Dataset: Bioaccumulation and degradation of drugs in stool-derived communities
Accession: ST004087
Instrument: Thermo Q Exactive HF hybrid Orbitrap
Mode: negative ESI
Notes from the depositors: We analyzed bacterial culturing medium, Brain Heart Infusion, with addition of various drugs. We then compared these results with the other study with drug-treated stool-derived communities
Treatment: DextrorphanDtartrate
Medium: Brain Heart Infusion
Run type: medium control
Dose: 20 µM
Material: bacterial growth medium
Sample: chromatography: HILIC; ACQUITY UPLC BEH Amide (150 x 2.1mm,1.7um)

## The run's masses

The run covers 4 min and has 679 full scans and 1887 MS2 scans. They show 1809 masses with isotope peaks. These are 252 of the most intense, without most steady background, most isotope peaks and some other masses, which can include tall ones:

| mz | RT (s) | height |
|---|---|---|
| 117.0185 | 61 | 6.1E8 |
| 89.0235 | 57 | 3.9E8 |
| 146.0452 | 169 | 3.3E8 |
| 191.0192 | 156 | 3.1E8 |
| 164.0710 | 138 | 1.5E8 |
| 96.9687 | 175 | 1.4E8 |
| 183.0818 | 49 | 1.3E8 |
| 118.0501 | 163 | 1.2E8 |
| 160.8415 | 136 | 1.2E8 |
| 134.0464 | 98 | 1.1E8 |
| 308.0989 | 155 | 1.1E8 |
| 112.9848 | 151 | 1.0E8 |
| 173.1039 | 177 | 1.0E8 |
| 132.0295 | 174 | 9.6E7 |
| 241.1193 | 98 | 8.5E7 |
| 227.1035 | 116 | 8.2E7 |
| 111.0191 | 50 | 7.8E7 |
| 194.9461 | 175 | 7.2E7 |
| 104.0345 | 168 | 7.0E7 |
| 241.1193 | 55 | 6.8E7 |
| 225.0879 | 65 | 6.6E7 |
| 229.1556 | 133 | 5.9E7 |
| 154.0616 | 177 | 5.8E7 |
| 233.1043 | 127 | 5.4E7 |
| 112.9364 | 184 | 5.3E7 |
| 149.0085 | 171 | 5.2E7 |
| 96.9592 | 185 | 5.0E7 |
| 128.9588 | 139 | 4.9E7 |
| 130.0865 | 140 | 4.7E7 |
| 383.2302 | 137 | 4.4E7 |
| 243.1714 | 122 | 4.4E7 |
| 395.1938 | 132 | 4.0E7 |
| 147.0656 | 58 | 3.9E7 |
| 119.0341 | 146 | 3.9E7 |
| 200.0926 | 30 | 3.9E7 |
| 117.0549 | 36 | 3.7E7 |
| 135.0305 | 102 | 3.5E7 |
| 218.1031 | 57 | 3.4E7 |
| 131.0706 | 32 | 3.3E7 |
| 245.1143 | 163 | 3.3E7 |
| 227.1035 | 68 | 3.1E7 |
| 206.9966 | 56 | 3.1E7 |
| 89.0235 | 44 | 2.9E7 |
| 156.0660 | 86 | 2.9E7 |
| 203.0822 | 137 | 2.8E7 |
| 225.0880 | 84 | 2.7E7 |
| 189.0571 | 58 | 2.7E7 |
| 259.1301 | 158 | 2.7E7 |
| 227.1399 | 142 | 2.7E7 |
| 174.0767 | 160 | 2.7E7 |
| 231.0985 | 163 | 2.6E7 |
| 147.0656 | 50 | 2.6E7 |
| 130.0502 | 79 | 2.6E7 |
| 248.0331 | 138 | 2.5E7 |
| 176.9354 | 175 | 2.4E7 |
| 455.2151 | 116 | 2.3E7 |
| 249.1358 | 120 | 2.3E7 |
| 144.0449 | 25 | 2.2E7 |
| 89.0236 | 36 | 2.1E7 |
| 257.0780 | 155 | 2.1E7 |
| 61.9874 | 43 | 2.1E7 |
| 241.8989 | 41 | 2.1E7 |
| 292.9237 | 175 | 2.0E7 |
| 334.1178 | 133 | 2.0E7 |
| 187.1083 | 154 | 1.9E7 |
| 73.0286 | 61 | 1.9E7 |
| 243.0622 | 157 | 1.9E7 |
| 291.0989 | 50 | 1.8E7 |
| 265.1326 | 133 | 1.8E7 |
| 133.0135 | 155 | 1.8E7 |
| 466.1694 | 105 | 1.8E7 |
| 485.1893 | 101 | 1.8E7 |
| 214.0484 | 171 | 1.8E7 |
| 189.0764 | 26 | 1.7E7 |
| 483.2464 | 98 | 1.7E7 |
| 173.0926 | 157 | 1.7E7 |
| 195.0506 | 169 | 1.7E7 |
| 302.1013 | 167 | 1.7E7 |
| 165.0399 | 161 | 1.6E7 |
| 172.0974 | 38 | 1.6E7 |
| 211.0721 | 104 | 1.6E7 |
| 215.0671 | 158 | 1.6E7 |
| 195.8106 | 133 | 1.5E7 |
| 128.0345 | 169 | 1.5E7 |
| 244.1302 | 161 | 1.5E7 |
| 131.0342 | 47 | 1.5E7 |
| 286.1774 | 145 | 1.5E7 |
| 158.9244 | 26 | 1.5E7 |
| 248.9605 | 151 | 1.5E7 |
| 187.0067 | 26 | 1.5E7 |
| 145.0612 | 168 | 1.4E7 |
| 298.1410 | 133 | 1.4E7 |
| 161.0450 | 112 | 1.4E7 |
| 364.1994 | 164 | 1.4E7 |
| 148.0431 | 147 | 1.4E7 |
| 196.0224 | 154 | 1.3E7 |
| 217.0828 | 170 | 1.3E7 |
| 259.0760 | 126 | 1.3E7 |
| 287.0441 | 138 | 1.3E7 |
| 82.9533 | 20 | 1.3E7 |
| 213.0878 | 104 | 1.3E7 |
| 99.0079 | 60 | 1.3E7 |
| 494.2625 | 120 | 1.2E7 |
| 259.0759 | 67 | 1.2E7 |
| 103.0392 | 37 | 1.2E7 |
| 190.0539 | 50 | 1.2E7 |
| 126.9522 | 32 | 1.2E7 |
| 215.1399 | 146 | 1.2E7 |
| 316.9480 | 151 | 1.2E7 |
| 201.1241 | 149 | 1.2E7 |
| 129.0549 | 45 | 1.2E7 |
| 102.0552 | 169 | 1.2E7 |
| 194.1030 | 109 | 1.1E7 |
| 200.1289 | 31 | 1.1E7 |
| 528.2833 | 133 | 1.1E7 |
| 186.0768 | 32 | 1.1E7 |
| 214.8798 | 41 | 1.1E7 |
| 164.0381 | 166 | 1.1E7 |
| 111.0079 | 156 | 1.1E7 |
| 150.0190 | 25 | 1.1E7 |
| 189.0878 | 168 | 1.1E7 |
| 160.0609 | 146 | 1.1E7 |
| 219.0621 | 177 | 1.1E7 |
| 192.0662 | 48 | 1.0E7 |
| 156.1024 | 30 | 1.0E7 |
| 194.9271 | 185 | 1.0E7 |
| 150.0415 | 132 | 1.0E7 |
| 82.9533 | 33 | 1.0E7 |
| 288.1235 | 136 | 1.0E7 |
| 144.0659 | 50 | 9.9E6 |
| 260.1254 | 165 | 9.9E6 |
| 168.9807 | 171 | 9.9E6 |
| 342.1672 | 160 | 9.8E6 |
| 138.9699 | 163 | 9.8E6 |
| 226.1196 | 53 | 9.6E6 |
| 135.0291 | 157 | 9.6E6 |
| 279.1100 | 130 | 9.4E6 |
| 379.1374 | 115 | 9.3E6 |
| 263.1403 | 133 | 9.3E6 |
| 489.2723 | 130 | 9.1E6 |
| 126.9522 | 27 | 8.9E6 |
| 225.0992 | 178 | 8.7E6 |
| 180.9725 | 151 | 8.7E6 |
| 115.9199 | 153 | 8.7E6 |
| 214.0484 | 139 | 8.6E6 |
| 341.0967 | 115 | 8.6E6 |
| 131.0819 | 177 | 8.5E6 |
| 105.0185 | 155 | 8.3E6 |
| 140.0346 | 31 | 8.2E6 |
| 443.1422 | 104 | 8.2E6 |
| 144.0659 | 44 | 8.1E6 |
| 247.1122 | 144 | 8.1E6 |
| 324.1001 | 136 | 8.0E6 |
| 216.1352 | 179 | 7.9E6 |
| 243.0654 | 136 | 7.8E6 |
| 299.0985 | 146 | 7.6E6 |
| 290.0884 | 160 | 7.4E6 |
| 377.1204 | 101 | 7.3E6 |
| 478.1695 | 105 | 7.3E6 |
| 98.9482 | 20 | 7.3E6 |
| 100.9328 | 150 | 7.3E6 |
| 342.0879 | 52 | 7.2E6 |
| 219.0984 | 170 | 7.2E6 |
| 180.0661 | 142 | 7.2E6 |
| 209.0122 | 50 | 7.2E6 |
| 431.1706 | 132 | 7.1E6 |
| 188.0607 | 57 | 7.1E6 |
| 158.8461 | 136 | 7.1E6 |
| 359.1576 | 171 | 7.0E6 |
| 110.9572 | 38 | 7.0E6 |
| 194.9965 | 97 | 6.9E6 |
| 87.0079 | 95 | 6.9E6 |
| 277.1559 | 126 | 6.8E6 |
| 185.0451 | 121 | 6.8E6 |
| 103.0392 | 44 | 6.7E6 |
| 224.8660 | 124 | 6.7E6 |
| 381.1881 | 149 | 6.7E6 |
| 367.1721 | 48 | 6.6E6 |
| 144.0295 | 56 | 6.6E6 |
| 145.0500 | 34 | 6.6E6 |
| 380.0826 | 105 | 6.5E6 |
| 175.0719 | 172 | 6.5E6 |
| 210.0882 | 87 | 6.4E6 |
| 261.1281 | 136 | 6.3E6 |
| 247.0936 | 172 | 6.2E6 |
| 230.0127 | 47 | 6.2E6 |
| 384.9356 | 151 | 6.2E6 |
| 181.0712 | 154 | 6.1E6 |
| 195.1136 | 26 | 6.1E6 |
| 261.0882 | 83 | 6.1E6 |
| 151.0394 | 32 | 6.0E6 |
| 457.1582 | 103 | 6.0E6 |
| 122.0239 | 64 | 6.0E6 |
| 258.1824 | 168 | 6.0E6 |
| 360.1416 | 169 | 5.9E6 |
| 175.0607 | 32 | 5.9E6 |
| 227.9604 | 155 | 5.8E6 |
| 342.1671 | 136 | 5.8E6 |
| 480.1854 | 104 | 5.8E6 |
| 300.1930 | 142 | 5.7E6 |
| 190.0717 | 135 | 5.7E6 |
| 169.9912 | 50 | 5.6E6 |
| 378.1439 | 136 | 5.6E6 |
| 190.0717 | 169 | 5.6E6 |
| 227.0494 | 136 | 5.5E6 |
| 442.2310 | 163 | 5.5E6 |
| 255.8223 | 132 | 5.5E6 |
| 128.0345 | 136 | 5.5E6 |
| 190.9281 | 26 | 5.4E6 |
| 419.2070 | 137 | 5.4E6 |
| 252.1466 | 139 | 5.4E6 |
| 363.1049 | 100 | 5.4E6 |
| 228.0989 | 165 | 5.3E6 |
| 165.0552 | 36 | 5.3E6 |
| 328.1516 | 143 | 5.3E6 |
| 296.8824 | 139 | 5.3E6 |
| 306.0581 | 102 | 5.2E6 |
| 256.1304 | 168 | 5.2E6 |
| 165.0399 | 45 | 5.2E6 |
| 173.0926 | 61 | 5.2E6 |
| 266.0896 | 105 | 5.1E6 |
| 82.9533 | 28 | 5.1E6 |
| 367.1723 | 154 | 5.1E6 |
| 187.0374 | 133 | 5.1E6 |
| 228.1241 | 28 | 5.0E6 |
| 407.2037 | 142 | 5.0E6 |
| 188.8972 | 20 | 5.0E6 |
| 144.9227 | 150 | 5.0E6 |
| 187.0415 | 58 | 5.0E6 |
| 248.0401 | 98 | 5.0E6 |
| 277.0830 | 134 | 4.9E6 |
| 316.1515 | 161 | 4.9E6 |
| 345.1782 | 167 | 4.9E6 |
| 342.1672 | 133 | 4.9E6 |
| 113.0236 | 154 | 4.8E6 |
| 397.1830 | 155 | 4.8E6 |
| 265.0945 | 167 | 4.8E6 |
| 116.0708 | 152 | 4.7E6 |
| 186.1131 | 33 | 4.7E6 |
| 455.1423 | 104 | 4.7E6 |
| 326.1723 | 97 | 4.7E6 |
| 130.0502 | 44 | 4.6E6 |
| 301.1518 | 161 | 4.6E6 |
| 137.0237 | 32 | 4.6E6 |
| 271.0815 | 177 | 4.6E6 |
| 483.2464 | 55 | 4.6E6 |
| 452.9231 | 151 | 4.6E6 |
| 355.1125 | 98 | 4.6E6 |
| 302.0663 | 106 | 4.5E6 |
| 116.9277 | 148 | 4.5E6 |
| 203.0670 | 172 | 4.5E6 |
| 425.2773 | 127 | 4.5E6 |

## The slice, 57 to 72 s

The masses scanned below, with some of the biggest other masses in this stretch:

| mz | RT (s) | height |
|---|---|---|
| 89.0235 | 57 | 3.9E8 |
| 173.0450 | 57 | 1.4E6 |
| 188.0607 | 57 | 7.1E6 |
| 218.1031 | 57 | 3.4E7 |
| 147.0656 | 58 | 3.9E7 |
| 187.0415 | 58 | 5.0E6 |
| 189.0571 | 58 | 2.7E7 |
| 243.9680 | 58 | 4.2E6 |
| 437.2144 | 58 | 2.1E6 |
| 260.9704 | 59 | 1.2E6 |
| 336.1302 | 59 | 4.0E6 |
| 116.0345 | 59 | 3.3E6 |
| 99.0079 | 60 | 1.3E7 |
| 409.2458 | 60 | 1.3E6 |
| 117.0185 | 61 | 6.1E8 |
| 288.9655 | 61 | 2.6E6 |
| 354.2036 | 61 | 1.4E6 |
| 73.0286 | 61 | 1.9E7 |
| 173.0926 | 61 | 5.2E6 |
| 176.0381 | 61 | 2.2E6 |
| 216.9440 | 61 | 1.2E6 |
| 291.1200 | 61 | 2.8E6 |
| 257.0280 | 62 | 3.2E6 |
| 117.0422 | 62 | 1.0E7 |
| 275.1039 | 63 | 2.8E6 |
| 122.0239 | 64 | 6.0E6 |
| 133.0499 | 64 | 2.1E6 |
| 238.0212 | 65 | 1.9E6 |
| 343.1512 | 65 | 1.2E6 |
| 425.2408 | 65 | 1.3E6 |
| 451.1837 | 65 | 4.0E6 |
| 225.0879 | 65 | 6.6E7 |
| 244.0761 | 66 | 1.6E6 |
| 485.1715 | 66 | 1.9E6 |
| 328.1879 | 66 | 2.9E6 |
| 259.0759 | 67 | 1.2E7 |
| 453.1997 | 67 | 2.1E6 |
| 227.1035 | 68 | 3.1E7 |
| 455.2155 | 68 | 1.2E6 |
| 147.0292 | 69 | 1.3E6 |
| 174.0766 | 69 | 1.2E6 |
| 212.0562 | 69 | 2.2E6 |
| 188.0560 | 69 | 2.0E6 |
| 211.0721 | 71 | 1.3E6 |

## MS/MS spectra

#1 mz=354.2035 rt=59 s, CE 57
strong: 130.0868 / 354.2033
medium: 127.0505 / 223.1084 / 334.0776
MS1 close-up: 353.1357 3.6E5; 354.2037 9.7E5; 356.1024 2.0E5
The ion is C17H28N3O5-. Estimated probability 1.00.
Peak formulas, by exact mass: 127.0505 C5H7N2O2-; 130.0868 C6H12NO2-; 223.1084 C11H15N2O3- (C6H13NO2 lost); 354.2033 precursor

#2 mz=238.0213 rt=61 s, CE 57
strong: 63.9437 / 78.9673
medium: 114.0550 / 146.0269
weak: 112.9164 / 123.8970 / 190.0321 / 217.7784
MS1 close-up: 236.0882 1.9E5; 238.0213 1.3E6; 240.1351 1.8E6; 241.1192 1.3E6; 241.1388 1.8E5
Ion C7H12NO4S2-, likely [M-H]- of C7H13NO4S2; structure open. Estimated probability 0.98. Likely class: Carboxylic acids and derivatives.
Peak formulas, by exact mass: 78.9673 CH3S2- (C6H9NO4 lost); 114.0550 C5H8NO2- (C2H4O2S2 lost); 146.0269 C5H8NO2S- (C2H4O2S lost)
Candidates for C7H13NO4S2 [M-H]-, with the chance of each: CSSCC(NC(=O)C(C)O)C(=O)O (in silico) 8%; CSSCC(NC(C)C(=O)O)C(=O)O (in silico) 7%; other 85%

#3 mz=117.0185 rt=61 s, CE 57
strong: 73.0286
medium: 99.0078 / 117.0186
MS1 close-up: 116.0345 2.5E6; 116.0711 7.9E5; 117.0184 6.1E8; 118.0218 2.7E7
Ion C4H5O4-, likely [M-H]- of C4H6O4; structure open. Estimated probability 0.92.
Peak formulas, by exact mass: 73.0286 C3H5O2- (CO2 lost); 99.0078 C4H3O3- (H2O lost); 117.0186 precursor
Candidates for C4H6O4 [M-H]-, with the chance of each: Succinic acid, O=C(O)CCC(=O)O 41%; 3-hydroxy-3-(1-hydroxyethyl)oxiran-2-one, CC(O)C1(O)OC1=O 6%; Methylmalonic acid, CC(C(=O)O)C(=O)O 4%; other 49%

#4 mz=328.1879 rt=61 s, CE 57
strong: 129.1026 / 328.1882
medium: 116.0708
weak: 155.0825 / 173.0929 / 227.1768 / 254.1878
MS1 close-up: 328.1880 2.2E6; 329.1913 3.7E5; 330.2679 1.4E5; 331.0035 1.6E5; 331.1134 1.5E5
The ion is C15H26N3O5-. Estimated probability 0.94.
Peak formulas, by exact mass: 116.0708 C5H10NO2-; 129.1026 C6H13N2O- (C9H13NO4 lost); 155.0825 C7H11N2O2- (C8H15NO3 lost); 173.0929 C7H13N2O3- (C8H13NO2 lost); 227.1768 C12H23N2O2- (C3H3NO3 lost); 328.1882 precursor

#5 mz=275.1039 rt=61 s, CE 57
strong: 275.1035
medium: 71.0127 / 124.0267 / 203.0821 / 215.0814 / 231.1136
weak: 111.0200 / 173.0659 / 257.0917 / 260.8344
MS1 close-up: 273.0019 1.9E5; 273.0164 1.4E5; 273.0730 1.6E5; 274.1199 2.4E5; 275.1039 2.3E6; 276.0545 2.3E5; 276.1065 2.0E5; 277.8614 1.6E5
The ion is C14H15N2O4-. Estimated probability 0.98.
Peak formulas, by exact mass: 71.0127 C3H3O2-; 111.0200 C4H3N2O2- (C10H12O2 lost); 203.0821 C11H11N2O2- (C3H4O2 lost); 215.0814 C12H11N2O2- (C2H4O2 lost); 231.1136 C13H15N2O2- (CO2 lost); 257.0917 C14H13N2O3- (H2O lost); 275.1035 precursor

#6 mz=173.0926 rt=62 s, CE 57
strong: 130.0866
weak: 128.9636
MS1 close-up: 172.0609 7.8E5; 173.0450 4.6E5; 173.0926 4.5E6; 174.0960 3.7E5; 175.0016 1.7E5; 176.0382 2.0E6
Ion C7H13N2O3-, likely [M-H]- of C7H14N2O3; structure open. Estimated probability 0.99. Likely class: Carboxylic acids and derivatives.
Peak formulas, by exact mass: 130.0866 C6H12NO2- (HNCO lost)
Candidates for C7H14N2O3 [M-H]-, with the chance of each: CC(C)CC(NC(N)=O)C(=O)O 19%; 2-(carbamoylamino)-3-methylpentanoic acid, CCC(C)C(NC(N)=O)C(=O)O 15%; other 66%

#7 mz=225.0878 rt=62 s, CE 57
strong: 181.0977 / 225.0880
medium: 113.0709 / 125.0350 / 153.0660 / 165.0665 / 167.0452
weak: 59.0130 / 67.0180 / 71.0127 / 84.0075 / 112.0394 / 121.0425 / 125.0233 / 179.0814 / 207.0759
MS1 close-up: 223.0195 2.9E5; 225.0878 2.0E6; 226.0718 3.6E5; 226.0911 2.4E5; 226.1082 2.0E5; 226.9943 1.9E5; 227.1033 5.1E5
The ion is C10H13N2O4-. Estimated probability 1.00. Likely class: Carboxylic acids and derivatives.
Peak formulas, by exact mass: 59.0130 C2H3O2- (C8H10N2O2 lost); 67.0180 C4H3O- (C6H10N2O3 lost); 71.0127 C3H3O2- (C7H10N2O2 lost); 84.0075 C3H2NO2- (C7H11NO2 lost); 112.0394 C5H6NO2- (C5H7NO2 lost); 113.0709 C5H9N2O- (C5H4O3 lost); 125.0233 C6H5O3- (C4H8N2O lost); 125.0350 C5H5N2O2- (C5H8O2 lost); 153.0660 C7H9N2O2- (C3H4O2 lost); 165.0665 C8H9N2O2- (C2H4O2 lost); 167.0452 C7H7N2O3- (C3H6O lost); 179.0814 C9H11N2O2- (CH2O2 lost); 181.0977 C9H13N2O2- (CO2 lost); 207.0759 C10H11N2O3- (H2O lost); 225.0880 precursor

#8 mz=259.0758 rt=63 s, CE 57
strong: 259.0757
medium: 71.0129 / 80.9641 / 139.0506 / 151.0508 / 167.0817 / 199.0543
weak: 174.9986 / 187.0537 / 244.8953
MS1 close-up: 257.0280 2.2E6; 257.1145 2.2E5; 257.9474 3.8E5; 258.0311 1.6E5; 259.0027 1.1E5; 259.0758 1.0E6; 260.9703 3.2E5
The ion is C10H15N2O4S-. Estimated probability 0.98. Likely class: Carboximidic acids and derivatives.
Peak formulas, by exact mass: 71.0129 C3H3O2- (C7H12N2O2S lost); 80.9641 HO3S- (C10H14N2O lost); 139.0506 C6H7N2O2- (C4H8O2S lost); 151.0508 C7H7N2O2- (C3H8O2S lost); 167.0817 C8H11N2O2- (C2H4O2S lost); 187.0537 C7H11N2O2S- (C3H4O2 lost); 199.0543 C8H11N2O2S- (C2H4O2 lost); 259.0757 precursor

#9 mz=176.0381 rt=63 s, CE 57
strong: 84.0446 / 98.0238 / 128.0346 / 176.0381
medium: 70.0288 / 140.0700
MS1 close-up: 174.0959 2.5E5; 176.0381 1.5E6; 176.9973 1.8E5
[M-H]- of C6H11NO3S, probably N-formyl-l-methionine, CSCCC(NC=O)C(=O)O. Estimated probability 0.74. Likely class: Carboxylic acids and derivatives.
Peak formulas, by exact mass: 70.0288 C3H4NO- (C3H6O2S lost); 84.0446 C4H6NO- (C2H4O2S lost); 98.0238 C4H4NO2- (C2H6OS lost); 128.0346 C5H6NO3- (CH4S lost); 176.0381 precursor
Candidates for C6H11NO3S [M-H]-, with the chance of each: N-formyl-l-methionine, CSCCC(NC=O)C(=O)O 74%; other 26%

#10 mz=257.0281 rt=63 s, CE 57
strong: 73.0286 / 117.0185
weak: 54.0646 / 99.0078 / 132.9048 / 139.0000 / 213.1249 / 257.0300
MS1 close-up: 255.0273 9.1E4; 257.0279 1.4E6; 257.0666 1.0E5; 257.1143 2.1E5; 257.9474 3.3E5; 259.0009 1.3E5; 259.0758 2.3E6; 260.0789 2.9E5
Best ion formula, uncertain: C10H9O8-. This scan alone may not settle the call. Estimated probability 0.69.
Peak formulas, by exact mass: 73.0286 C3H5O2- (C7H4O6 lost); 117.0185 C4H5O4- (C6H4O4 lost); 257.0300 precursor

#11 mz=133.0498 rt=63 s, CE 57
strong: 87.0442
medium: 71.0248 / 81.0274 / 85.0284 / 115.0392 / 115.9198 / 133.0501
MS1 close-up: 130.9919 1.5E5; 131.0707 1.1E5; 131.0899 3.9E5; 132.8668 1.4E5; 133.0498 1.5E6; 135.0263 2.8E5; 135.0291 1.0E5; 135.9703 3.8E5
The ion is C5H9O4-. Estimated probability 0.92.
Peak formulas, by exact mass: 85.0284 C4H5O2- (CH4O2 lost); 87.0442 C4H7O2- (CH2O2 lost); 115.0392 C5H7O3- (H2O lost); 133.0501 precursor

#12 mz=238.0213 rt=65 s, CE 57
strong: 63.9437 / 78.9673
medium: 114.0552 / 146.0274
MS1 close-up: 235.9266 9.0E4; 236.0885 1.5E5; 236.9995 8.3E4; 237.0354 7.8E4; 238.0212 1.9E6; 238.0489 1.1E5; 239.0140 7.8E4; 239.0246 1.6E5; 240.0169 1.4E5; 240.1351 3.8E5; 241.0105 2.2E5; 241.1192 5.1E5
Ion C7H12NO4S2-, likely [M-H]- of C7H13NO4S2; structure open. Estimated probability 0.98. Likely class: Carboxylic acids and derivatives.
Peak formulas, by exact mass: 78.9673 CH3S2- (C6H9NO4 lost); 114.0552 C5H8NO2- (C2H4O2S2 lost); 146.0274 C5H8NO2S- (C2H4O2S lost)
Candidates for C7H13NO4S2 [M-H]-, with the chance of each: CSSCC(NC(=O)C(C)O)C(=O)O (in silico) 8%; CSSCC(NC(C)C(=O)O)C(=O)O (in silico) 7%; other 85%

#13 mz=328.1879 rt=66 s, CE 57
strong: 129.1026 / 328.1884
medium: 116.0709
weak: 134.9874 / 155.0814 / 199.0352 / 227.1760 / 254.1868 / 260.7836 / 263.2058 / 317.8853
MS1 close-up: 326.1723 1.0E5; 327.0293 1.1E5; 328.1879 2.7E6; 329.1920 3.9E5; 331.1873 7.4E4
The ion is C15H26N3O5-. Estimated probability 0.94.
Peak formulas, by exact mass: 116.0709 C5H10NO2-; 129.1026 C6H13N2O- (C9H13NO4 lost); 155.0814 C7H11N2O2- (C8H15NO3 lost); 199.0352 C7H7N2O5- (C8H19N lost); 227.1760 C12H23N2O2- (C3H3NO3 lost); 254.1868 C13H24N3O2- (C2H2O3 lost); 328.1884 precursor

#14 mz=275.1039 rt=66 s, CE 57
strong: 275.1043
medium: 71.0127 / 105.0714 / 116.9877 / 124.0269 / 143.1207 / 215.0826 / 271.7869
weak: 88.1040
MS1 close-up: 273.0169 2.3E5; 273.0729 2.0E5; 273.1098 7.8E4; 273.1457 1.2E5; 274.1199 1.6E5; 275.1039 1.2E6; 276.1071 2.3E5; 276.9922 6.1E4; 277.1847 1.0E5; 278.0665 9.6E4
Best ion formula, uncertain: C14H15N2O4-. This scan alone may not settle the call. Estimated probability 0.76.
Peak formulas, by exact mass: 71.0127 C3H3O2-; 105.0714 C8H9- (C6H6N2O4 lost); 215.0826 C12H11N2O2- (C2H4O2 lost); 275.1043 precursor

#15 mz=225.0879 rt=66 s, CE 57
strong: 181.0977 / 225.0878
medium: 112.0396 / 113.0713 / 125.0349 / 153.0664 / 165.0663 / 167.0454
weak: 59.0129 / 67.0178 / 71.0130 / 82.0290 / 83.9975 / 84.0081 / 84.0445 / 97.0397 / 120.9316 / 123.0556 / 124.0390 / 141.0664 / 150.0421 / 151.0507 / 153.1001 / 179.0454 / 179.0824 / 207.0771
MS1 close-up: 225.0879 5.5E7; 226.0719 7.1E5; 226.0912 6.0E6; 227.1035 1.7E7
The ion is C10H13N2O4-. Estimated probability 1.00. Likely class: Carboxylic acids and derivatives.
Peak formulas, by exact mass: 59.0129 C2H3O2- (C8H10N2O2 lost); 67.0178 C4H3O- (C6H10N2O3 lost); 71.0130 C3H3O2- (C7H10N2O2 lost); 82.0290 C4H4NO- (C6H9NO3 lost); 84.0445 C4H6NO- (C6H7NO3 lost); 97.0397 C4H5N2O- (C6H8O3 lost); 112.0396 C5H6NO2- (C5H7NO2 lost); 113.0713 C5H9N2O- (C5H4O3 lost); 123.0556 C6H7N2O- (C4H6O3 lost); 125.0349 C5H5N2O2- (C5H8O2 lost); 153.0664 C7H9N2O2- (C3H4O2 lost); 165.0663 C8H9N2O2- (C2H4O2 lost); 167.0454 C7H7N2O3- (C3H6O lost); 179.0824 C9H11N2O2- (CH2O2 lost); 181.0977 C9H13N2O2- (CO2 lost); 207.0771 C10H11N2O3- (H2O lost); 225.0878 precursor

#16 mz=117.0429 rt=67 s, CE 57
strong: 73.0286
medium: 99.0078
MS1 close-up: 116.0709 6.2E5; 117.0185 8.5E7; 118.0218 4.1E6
Best ion formula, uncertain: C2H5N4O2-. This scan alone may not settle the call. Estimated probability 0.74. The spectrum may be mixed.
Candidates for C2H6N4O2 [M-H]-, with the chance of each: Biurea, NC(=O)NNC(N)=O 18%; other 82%

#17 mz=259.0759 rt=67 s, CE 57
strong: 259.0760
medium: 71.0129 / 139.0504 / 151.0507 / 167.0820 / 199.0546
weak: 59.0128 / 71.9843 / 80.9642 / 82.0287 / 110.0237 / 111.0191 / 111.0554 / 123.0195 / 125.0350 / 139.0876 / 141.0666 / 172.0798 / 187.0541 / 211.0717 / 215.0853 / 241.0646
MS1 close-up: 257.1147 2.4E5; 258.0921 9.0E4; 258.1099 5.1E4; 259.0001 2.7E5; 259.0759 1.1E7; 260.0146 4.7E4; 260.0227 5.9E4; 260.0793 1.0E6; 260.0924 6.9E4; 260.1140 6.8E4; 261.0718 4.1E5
The ion is C10H15N2O4S-. Estimated probability 1.00. Likely class: Carboximidic acids and derivatives.
Peak formulas, by exact mass: 59.0128 C2H3O2-; 71.0129 C3H3O2- (C7H12N2O2S lost); 80.9642 HO3S- (C10H14N2O lost); 82.0287 C4H4NO- (C6H11NO3S lost); 110.0237 C5H4NO2- (C5H11NO2S lost); 111.0191 C4H3N2O2- (C6H12O2S lost); 111.0554 C5H7N2O- (C5H8O3S lost); 123.0195 C5H3N2O2- (C5H12O2S lost); 125.0350 C5H5N2O2- (C5H10O2S lost); 139.0504 C6H7N2O2- (C4H8O2S lost); 139.0876 C7H11N2O- (C3H4O3S lost); 141.0666 C6H9N2O2- (C4H6O2S lost); 151.0507 C7H7N2O2- (C3H8O2S lost); 167.0820 C8H11N2O2- (C2H4O2S lost); 172.0798 C8H14NOS- (C2HNO3 lost); 187.0541 C7H11N2O2S- (C3H4O2 lost); 199.0546 C8H11N2O2S- (C2H4O2 lost); 211.0717 C9H11N2O4- (CH4S lost); 215.0853 C9H15N2O2S- (CO2 lost); 241.0646 C10H13N2O3S- (H2O lost); 259.0760 precursor

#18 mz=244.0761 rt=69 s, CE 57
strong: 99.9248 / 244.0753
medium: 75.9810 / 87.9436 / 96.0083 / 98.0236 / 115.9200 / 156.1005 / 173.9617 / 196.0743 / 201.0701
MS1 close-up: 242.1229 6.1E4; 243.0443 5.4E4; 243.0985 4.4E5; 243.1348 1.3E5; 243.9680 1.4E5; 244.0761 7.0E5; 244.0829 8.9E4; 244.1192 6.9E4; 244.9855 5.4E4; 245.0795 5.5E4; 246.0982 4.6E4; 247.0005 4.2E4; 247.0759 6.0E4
Ion C9H14N3O3S-, likely [M-H]- of C9H15N3O3S; structure open. Much of the strong signal is not assigned to this ion.

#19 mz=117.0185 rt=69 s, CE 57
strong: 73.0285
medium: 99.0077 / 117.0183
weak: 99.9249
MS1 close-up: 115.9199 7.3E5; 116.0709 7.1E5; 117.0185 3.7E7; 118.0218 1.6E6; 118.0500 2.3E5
Ion C4H5O4-, likely [M-H]- of C4H6O4; structure open. Estimated probability 0.99.
Peak formulas, by exact mass: 73.0285 C3H5O2- (CO2 lost); 99.0077 C4H3O3- (H2O lost); 117.0183 precursor
Candidates for C4H6O4 [M-H]-, with the chance of each: Succinic acid, O=C(O)CCC(=O)O 36%; other 64%

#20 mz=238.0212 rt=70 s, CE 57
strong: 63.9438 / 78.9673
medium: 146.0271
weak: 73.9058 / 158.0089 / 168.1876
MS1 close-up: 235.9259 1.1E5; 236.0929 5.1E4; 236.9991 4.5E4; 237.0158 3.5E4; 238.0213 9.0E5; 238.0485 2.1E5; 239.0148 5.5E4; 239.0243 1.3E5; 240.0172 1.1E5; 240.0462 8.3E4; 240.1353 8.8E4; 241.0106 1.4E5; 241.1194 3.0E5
Ion C7H12NO4S2-, likely [M-H]- of C7H13NO4S2; structure open. Estimated probability 0.98. Likely class: Carboxylic acids and derivatives.
Peak formulas, by exact mass: 78.9673 CH3S2- (C6H9NO4 lost); 146.0271 C5H8NO2S- (C2H4O2S lost); 158.0089 C6H8NS2- (CH4O4 lost)
Candidates for C7H13NO4S2 [M-H]-, with the chance of each: CSSCC(NC(=O)C(C)O)C(=O)O (in silico) 8%; CSSCC(NC(C)C(=O)O)C(=O)O (in silico) 7%; other 85%

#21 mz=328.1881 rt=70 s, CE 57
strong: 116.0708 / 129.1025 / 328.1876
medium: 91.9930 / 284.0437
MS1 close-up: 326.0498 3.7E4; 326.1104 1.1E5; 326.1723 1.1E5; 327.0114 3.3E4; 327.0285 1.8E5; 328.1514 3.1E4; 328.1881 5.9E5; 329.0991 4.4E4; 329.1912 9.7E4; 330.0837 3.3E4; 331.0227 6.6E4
The ion is C15H26N3O5-. This scan alone may not settle the call. Estimated probability 0.92.
Peak formulas, by exact mass: 116.0708 C5H10NO2-; 129.1025 C6H13N2O- (C9H13NO4 lost); 328.1876 precursor

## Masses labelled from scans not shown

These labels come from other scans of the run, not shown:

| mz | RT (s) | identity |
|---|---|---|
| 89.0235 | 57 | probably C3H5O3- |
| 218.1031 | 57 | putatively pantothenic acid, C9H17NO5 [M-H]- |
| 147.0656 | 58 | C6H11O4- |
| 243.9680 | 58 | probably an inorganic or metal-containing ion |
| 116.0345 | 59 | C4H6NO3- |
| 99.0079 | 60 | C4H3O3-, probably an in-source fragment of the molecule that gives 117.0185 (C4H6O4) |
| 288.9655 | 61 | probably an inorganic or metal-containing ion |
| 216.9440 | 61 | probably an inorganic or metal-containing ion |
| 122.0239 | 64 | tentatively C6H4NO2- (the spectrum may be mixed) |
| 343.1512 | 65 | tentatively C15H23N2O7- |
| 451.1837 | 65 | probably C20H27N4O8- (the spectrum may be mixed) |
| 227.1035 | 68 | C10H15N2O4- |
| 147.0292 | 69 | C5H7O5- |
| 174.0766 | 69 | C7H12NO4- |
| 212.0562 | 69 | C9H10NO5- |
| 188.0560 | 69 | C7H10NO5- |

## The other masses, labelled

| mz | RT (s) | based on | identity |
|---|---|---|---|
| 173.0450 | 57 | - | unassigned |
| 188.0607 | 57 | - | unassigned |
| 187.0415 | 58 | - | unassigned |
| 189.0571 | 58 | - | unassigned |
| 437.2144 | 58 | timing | probably [2M-H]- of the molecule that gives 218.1031 (putatively pantothenic acid) |
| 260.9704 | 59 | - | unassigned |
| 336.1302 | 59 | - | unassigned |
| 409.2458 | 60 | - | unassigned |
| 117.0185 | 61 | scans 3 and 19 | probably C4H6O4 [M-H]- |
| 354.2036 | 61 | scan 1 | C17H28N3O5- |
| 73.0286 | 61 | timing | probably an in-source fragment of the molecule that gives 117.0185 (C4H6O4) |
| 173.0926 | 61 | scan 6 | probably C7H14N2O3 [M-H]- |
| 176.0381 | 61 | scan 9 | likely N-formyl-l-methionine, C6H11NO3S [M-H]- |
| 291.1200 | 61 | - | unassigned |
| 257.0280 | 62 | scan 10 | tentatively C10H9O8- |
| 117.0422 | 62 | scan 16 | tentatively C2H5N4O2- (the spectrum may be mixed) |
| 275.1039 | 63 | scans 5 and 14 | C14H15N2O4- |
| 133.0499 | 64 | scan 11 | C5H9O4- |
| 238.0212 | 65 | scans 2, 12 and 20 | probably C7H13NO4S2 [M-H]- |
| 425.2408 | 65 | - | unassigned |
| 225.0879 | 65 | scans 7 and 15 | C10H13N2O4- |
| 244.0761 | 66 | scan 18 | probably C9H15N3O3S [M-H]- (the spectrum may be mixed) |
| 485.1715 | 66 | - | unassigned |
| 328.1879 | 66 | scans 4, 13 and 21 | C15H26N3O5- |
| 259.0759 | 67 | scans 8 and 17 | C10H15N2O4S- |
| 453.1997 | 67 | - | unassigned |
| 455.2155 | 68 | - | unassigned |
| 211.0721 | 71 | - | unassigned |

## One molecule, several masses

- At 57 s, 2 masses probably come from one molecule, putatively pantothenic acid (C9H17NO5): 218.1031 [M-H]- and 437.2144 [2M-H]-.
- At 61 s, 3 masses probably come from one molecule, C4H6O4: 117.0185 [M-H]-, 73.0286 fragment and 99.0079 fragment.